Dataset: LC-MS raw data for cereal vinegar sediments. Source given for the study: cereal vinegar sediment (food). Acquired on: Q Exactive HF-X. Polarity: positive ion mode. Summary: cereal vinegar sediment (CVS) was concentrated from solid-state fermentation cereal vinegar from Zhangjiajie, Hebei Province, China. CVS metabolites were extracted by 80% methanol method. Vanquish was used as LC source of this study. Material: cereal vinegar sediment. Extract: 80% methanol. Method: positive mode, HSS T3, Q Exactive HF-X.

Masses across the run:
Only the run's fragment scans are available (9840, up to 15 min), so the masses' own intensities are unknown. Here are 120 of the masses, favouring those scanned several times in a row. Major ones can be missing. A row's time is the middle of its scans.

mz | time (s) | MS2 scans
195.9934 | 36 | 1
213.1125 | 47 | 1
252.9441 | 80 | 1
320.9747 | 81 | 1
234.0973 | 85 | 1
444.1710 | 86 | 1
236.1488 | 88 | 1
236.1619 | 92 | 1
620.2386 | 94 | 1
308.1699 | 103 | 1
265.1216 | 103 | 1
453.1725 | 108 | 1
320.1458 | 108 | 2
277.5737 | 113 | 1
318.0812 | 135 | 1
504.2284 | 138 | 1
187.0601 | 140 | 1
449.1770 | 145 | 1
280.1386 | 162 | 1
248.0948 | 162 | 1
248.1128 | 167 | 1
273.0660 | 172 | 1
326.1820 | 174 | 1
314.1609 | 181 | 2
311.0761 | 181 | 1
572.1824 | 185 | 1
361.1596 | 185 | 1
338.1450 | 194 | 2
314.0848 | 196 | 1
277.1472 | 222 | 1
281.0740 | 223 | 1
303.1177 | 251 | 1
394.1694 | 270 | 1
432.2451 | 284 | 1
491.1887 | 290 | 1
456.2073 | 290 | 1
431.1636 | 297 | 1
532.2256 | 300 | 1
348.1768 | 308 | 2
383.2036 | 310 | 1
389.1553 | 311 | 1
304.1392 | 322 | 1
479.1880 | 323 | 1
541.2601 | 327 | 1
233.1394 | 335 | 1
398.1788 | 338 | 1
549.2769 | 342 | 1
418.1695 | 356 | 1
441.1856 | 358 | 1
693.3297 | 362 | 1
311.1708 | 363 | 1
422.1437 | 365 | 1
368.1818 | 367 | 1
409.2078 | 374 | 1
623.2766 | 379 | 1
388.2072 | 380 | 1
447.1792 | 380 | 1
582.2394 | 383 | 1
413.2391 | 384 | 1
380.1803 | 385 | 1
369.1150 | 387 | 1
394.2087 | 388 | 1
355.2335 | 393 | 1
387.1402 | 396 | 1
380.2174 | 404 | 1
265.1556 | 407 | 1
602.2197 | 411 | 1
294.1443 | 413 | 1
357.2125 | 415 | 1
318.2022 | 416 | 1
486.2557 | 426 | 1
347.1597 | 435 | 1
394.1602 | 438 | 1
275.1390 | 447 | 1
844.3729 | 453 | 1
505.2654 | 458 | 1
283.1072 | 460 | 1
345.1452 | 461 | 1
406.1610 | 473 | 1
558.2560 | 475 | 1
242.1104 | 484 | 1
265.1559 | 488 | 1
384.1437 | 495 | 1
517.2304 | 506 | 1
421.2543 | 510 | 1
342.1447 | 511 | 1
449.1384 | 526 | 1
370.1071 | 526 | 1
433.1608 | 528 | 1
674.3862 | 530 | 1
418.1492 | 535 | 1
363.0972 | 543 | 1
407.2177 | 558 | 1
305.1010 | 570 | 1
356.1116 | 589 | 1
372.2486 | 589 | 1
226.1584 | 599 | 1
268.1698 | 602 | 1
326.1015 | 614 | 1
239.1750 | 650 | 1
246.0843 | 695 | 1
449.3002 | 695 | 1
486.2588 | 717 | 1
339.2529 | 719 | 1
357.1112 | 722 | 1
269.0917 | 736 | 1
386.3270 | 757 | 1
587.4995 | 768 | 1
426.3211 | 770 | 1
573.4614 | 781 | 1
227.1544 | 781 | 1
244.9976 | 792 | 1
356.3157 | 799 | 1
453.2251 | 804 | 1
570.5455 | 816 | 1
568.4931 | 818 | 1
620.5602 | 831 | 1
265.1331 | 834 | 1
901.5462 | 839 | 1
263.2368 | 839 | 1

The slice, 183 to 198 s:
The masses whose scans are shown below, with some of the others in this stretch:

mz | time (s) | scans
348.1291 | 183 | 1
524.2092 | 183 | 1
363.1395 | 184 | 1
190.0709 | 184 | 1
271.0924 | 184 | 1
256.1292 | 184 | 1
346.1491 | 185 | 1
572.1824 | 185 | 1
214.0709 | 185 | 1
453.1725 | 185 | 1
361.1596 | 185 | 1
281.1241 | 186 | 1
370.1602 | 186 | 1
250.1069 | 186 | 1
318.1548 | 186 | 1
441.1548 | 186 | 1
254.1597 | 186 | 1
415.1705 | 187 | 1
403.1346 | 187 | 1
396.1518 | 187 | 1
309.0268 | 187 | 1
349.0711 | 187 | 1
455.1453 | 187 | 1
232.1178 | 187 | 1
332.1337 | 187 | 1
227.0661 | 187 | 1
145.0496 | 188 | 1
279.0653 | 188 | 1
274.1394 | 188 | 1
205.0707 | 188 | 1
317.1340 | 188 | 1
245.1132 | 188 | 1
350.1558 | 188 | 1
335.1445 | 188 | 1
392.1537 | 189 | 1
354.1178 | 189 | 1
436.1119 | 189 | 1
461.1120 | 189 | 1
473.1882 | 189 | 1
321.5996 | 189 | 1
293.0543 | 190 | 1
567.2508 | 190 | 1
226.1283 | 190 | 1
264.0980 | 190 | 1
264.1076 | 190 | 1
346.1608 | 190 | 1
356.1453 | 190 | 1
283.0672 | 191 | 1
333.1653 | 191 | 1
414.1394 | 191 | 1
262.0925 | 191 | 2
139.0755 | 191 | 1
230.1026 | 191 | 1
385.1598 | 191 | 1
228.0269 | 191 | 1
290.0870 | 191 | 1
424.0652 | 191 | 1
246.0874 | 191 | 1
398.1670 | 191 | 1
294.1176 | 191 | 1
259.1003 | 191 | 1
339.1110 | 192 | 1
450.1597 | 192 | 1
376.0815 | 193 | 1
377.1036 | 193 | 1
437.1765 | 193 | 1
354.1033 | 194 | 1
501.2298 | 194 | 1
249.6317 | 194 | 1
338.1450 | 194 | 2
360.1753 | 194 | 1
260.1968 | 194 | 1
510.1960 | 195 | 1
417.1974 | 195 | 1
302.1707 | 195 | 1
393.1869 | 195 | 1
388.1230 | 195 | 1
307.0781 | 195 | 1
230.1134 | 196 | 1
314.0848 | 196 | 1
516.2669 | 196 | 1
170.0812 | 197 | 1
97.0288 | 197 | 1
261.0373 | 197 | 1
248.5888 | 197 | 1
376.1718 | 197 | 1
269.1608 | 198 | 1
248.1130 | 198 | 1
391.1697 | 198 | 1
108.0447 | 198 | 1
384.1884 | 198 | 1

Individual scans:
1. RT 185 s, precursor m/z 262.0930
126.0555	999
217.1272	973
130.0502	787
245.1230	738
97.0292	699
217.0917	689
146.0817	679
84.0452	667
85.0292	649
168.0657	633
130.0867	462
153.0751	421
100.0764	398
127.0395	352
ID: Tentative composition C10H16NO7+. This spectrum alone may not be enough to confirm it. Estimated probability 0.54.

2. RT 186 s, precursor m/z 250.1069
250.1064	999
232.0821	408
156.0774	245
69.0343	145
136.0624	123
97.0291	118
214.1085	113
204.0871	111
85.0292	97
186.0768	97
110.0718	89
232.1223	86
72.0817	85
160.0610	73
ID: Fragments with one fitting formula: 156.0774 C6H10N3O2+, 136.0624 C5H6N5+, 97.0291 C5H5O2+, 85.0292 C4H5O2+, 69.0343 C4H5O+. Possible markers: 136.0624 (protonated adenine). No formula scored well. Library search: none.

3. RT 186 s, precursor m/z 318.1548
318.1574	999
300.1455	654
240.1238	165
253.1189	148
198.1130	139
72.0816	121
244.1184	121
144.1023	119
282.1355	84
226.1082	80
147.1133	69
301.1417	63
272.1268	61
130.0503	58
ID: Ion formula C14H24NO7+; adduct and structure open. Estimated probability 0.92.

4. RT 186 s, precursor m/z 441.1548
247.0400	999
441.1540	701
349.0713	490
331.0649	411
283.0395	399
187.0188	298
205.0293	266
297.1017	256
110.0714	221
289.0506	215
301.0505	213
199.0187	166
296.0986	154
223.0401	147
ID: Fragments with one fitting formula: 110.0714 C5H8N3+. Possible markers: 110.0714 (histidine immonium). No formula scored well. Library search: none.

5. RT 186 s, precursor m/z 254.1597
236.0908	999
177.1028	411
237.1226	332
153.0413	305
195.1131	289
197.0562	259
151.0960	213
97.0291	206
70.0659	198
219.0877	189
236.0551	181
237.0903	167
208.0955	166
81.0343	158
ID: Ion formula C10H24NO6+; adduct and structure open. Another ion of the same compound would help confirm this.

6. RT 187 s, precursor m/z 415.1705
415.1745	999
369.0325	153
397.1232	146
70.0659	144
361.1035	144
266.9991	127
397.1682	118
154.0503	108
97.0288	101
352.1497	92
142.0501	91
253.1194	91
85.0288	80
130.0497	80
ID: Mass differences fit C6H10O5 to 253.1194. Fragments with one fitting formula: 154.0503 C7H8NO3+, 142.0501 C6H8NO3+, 97.0288 C5H5O2+, 85.0288 C4H5O2+, 70.0659 C4H8N+. Possible markers: 70.0659 (proline immonium). No formula scored well. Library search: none.

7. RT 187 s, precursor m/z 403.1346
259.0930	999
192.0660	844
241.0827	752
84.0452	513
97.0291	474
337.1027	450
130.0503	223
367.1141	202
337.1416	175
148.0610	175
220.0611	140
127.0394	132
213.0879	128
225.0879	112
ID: Ion C16H23N2O10+; neutral C16H22N2O10, RDBE 7; structure open.

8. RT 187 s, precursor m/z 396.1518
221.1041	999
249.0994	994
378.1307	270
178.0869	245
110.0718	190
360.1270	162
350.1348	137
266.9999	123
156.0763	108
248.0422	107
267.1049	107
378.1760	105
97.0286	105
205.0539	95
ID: C16H22N5O7+; most likely C16H21N5O7 as [M+H]+. No structure assigned. Estimated probability 0.96.

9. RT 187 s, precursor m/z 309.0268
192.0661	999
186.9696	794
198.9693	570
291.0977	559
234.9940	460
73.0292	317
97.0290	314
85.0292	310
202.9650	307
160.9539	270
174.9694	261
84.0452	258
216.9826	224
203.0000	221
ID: Fragments with one fitting formula: 97.0290 C5H5O2+, 85.0292 C4H5O2+, 84.0452 C4H6NO+, 73.0292 C3H5O2+. Possible markers: 84.0452 (glutamate or glutamine fragment). No formula scored well. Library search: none.

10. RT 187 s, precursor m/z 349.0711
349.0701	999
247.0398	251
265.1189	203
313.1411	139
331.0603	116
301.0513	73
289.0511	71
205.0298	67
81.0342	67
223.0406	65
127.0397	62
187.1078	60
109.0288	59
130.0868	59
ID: Mass differences fit C2H4O2 to 289.0511. Fragments with one fitting formula: 130.0868 C6H12NO2+, 127.0397 C6H7O3+, 109.0288 C6H5O2+, 81.0342 C5H5O+. No formula scored well. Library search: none.

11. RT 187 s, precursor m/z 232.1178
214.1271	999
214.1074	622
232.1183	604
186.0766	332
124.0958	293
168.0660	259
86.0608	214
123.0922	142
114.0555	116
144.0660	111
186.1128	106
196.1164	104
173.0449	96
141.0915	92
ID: Mass differences fit H2O to 214.1074, CH2O2 to 186.1128, C2H6O to 186.0766, C6H10O4 to 86.0608. C10H18NO5+; most likely C10H17NO5 as [M+H]+. No structure assigned. Estimated probability 0.86.

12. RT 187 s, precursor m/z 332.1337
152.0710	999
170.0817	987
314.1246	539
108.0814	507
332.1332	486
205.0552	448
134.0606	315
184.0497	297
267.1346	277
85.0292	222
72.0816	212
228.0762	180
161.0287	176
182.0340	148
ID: Ion formula C14H22NO8+; adduct and structure open. Estimated probability 0.91.

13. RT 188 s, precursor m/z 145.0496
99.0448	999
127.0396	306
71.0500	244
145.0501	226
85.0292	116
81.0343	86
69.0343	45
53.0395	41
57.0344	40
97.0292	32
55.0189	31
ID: Level 3: related to the [M+H-H2O]+ ion of Monomethyl glutaric acid, COC(=O)CCCC(=O)O, with +O (+15.9949 Da). (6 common, 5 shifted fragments) Ion formula C6H9O4+. Suggests an extra oxygen (hydroxylated or oxidized form). The formula is firmer than the structure.

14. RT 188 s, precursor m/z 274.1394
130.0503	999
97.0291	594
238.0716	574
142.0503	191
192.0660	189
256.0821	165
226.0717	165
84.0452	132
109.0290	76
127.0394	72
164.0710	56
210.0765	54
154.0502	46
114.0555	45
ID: Ion formula C11H20N3O5+; adduct and structure open. May be an in-source fragment. Estimated probability 0.97.

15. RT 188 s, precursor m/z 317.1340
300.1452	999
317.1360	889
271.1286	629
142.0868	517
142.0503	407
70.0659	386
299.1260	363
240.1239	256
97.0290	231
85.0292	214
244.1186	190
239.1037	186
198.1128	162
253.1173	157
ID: Mass differences fit H2O to 299.1260. Ion formula C13H21N2O7+; adduct and structure open. Estimated probability 1.00.

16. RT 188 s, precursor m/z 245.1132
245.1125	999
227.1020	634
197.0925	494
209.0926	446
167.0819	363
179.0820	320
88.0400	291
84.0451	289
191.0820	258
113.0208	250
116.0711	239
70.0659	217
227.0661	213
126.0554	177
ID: Mass differences fit 2 H2O to 209.0926, 3 H2O to 191.0820, C5H7NO3 to 116.0711. Fragments with one fitting formula: 167.0819 C8H11N2O2+, 116.0711 C5H10NO2+, 88.0400 C3H6NO2+, 84.0451 C4H6NO+, 70.0659 C4H8N+. Possible markers: 84.0451 (glutamate or glutamine fragment), 70.0659 (proline immonium). No formula scored well. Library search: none.

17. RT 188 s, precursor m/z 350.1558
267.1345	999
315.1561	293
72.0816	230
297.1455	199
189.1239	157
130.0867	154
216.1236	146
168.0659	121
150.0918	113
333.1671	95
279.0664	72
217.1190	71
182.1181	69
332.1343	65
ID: Fragments with one fitting formula: 168.0659 C8H10NO3+, 150.0918 C9H12NO+, 130.0867 C6H12NO2+, 72.0816 C4H10N+. Tentative formulas, best first: C13H24N3O8+, score 0.38. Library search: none.

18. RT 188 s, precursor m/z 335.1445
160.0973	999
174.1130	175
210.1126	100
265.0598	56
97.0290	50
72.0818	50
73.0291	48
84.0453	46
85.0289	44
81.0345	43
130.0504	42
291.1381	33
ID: Tentative composition C13H23N2O8+. Estimated probability 0.72.

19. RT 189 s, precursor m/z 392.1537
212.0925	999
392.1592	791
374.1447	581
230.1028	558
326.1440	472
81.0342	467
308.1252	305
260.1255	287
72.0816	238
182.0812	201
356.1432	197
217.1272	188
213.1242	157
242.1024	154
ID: Mass differences fit H2O to 374.1447, C6H10O5 to 230.1028, C6H12O6 to 212.0925. Fragments with one fitting formula: 81.0342 C5H5O+, 72.0816 C4H10N+. No formula scored well. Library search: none.

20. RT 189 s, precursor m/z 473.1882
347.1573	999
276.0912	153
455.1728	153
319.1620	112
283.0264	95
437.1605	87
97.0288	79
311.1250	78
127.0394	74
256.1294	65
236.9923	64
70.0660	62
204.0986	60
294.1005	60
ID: Fragments with one fitting formula: 127.0394 C6H7O3+, 97.0288 C5H5O2+, 70.0660 C4H8N+. No formula scored well. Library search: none.

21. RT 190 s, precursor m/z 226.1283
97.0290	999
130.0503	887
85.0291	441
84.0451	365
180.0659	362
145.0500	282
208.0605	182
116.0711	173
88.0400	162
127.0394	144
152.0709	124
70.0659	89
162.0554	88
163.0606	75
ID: Ion formula C8H20NO6+; adduct and structure open. Estimated probability 0.98.

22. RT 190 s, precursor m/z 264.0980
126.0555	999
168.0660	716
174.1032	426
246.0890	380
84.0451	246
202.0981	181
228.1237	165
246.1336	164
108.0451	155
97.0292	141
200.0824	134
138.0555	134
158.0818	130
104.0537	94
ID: Tentative composition C12H14N3O4+. Estimated probability 0.82.

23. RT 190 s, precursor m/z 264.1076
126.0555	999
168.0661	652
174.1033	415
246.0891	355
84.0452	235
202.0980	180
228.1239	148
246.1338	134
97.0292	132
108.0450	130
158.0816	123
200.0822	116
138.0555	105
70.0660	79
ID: C10H18NO7+; most likely C10H17NO7 as [M+H]+. No structure assigned. Estimated probability 0.91.

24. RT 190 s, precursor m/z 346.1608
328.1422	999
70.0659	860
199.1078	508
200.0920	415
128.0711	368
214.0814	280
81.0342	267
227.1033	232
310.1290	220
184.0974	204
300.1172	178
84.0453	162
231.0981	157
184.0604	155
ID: Fragments with one fitting formula: 128.0711 C6H10NO2+, 84.0453 C4H6NO+, 81.0342 C5H5O+, 70.0659 C4H8N+. Possible markers: 84.0453 (glutamate or glutamine fragment), 70.0659 (proline immonium). No formula scored well. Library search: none.

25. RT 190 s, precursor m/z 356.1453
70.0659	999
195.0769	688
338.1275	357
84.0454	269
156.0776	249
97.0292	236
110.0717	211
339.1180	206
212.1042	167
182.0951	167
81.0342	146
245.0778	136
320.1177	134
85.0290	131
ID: Fragments with one fitting formula: 156.0776 C6H10N3O2+, 110.0717 C5H8N3+, 97.0292 C5H5O2+, 81.0342 C5H5O+, 70.0659 C4H8N+. Possible markers: 110.0717 (histidine immonium), 70.0659 (proline immonium). No formula scored well. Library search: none.

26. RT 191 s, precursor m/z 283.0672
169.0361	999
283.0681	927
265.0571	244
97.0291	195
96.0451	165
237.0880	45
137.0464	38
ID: C10H11N4O6+; most likely C10H10N4O6 as [M+H]+. No structure assigned. Estimated probability 0.84.

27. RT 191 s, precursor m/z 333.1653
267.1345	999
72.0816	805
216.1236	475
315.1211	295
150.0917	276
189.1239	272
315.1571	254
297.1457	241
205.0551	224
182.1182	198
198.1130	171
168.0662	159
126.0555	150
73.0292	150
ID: Tentative composition C14H25N2O7+. Estimated probability 0.83.

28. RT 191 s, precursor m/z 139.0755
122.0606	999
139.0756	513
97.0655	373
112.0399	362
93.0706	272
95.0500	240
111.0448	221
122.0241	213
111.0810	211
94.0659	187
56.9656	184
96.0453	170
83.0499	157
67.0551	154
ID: Mass differences fit CO to 111.0810, C2H4 to 111.0448, C2H2O to 97.0655, CH2O2 to 93.0706. Ion formula C8H11O2+; adduct and structure open.

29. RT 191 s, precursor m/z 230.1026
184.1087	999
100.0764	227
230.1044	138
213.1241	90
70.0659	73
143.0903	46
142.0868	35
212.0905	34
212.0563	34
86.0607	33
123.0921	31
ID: Tentative composition C10H16NO5+. Another ion of the same compound would help confirm this.

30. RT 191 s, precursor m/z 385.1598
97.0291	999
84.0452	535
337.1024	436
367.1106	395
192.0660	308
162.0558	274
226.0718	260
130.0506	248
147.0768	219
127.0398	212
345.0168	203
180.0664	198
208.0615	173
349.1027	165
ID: Tentative composition C17H25N2O8+. Another ion of the same compound would help confirm this. Estimated probability 0.74.

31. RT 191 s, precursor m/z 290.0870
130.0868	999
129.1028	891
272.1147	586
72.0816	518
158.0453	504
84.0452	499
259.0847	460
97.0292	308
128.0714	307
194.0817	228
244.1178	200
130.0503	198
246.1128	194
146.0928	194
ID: Mass differences fit C5H8O4 to 158.0453. Fragments with one fitting formula: 158.0453 C6H8NO4+, 130.0868 C6H12NO2+, 97.0292 C5H5O2+, 84.0452 C4H6NO+, 72.0816 C4H10N+. Possible markers: 84.0452 (glutamate or glutamine fragment). No formula scored well. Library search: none.

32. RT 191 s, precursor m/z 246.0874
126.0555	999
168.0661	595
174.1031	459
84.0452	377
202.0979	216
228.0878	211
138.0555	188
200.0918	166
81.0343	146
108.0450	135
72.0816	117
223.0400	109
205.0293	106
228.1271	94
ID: Mass differences fit CO2 to 202.0979. Tentative composition C12H12N3O3+. Estimated probability 0.72.

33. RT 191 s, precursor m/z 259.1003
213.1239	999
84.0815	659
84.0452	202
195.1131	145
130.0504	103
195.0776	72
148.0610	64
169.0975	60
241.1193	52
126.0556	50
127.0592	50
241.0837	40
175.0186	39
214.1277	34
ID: Fragments with one fitting formula: 148.0610 C5H10NO4+, 130.0504 C5H8NO3+. No formula scored well. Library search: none.

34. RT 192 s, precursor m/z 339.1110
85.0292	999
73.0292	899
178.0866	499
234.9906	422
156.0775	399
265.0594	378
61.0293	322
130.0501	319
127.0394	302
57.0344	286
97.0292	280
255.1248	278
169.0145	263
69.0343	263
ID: Fragments with one fitting formula: 156.0775 C6H10N3O2+, 130.0501 C5H8NO3+, 127.0394 C6H7O3+, 85.0292 C4H5O2+, 73.0292 C3H5O2+. No formula scored well. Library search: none.

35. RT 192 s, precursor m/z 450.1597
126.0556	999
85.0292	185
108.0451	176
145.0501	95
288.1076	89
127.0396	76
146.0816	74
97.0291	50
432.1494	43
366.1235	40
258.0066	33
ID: Mass differences fit C12H20O10 to 126.0556. C18H28NO12+; most likely C18H27NO12 as [M+H]+. No structure assigned. Estimated probability 0.86.

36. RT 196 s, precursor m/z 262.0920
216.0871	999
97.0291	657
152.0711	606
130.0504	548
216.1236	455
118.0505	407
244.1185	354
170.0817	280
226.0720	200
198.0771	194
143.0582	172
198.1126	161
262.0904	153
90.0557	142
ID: Ion formula C10H16NO7+; adduct and structure open. Estimated probability 1.00.

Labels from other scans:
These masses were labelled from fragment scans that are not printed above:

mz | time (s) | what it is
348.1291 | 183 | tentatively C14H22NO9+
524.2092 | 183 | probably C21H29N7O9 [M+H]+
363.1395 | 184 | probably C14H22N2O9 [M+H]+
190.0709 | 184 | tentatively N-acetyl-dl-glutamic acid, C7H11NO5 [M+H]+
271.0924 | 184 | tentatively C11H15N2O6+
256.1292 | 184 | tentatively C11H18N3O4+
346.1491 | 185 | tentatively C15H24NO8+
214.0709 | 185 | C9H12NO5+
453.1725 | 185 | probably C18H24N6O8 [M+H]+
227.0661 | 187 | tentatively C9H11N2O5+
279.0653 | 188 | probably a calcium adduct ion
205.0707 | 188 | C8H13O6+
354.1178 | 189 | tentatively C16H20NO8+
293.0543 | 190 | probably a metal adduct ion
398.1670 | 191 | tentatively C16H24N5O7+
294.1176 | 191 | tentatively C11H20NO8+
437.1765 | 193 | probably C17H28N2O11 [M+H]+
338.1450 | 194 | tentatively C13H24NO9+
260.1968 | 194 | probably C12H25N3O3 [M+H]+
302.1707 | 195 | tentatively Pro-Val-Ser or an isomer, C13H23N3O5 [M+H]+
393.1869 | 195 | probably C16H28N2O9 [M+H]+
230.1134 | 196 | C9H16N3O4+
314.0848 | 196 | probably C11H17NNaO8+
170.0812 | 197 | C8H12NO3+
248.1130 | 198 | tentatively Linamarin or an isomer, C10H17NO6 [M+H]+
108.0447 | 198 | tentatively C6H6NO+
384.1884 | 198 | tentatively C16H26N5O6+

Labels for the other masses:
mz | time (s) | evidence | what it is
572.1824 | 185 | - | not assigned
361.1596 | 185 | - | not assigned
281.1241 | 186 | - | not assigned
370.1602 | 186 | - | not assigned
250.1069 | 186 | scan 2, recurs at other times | not assigned (perhaps background, or a peak's tail)
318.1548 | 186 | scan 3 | C14H24NO7+
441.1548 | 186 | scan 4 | not assigned
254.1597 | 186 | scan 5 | probably C10H24NO6+
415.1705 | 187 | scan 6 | not assigned
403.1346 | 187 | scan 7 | C16H23N2O10+
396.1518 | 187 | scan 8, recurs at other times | probably C16H21N5O7 [M+H]+ (perhaps background, or a peak's tail)
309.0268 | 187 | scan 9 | not assigned
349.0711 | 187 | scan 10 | not assigned
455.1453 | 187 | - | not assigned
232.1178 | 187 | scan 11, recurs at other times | probably C10H17NO5 [M+H]+ (perhaps background, or a peak's tail)
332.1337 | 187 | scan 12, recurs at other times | C14H22NO8+ (perhaps background, or a peak's tail)
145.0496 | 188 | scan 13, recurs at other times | C6H9O4+ (perhaps background, or a peak's tail)
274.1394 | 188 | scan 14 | probably C11H20N3O5+
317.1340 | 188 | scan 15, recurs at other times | C13H21N2O7+ (perhaps background, or a peak's tail)
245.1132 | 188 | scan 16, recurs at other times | not assigned (perhaps background, or a peak's tail)
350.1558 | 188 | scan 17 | not assigned
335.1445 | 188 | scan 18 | tentatively C13H23N2O8+
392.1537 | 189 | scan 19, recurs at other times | not assigned (perhaps background, or a peak's tail)
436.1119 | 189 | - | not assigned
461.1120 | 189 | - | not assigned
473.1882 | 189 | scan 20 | not assigned
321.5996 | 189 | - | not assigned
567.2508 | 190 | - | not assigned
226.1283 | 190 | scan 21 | C8H20NO6+
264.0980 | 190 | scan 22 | tentatively C12H14N3O4+
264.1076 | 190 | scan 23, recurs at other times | probably C10H17NO7 [M+H]+ (perhaps background, or a peak's tail)
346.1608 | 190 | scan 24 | not assigned
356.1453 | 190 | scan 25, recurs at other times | not assigned (perhaps background, or a peak's tail)
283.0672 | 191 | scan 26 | probably C10H10N4O6 [M+H]+
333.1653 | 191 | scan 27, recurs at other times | tentatively C14H25N2O7+ (perhaps background, or a peak's tail)
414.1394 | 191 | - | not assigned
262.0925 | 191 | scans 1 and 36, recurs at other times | tentatively C10H16NO7+ (perhaps background, or a peak's tail)
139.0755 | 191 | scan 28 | probably C8H11O2+
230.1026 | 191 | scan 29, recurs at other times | tentatively C10H16NO5+ (perhaps background, or a peak's tail)
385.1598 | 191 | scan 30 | tentatively C17H25N2O8+
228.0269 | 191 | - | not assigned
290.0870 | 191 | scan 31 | not assigned
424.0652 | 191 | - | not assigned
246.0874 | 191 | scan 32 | tentatively C12H12N3O3+
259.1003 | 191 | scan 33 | not assigned
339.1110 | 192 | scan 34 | not assigned
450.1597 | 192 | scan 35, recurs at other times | probably C18H27NO12 [M+H]+ (perhaps background, or a peak's tail)
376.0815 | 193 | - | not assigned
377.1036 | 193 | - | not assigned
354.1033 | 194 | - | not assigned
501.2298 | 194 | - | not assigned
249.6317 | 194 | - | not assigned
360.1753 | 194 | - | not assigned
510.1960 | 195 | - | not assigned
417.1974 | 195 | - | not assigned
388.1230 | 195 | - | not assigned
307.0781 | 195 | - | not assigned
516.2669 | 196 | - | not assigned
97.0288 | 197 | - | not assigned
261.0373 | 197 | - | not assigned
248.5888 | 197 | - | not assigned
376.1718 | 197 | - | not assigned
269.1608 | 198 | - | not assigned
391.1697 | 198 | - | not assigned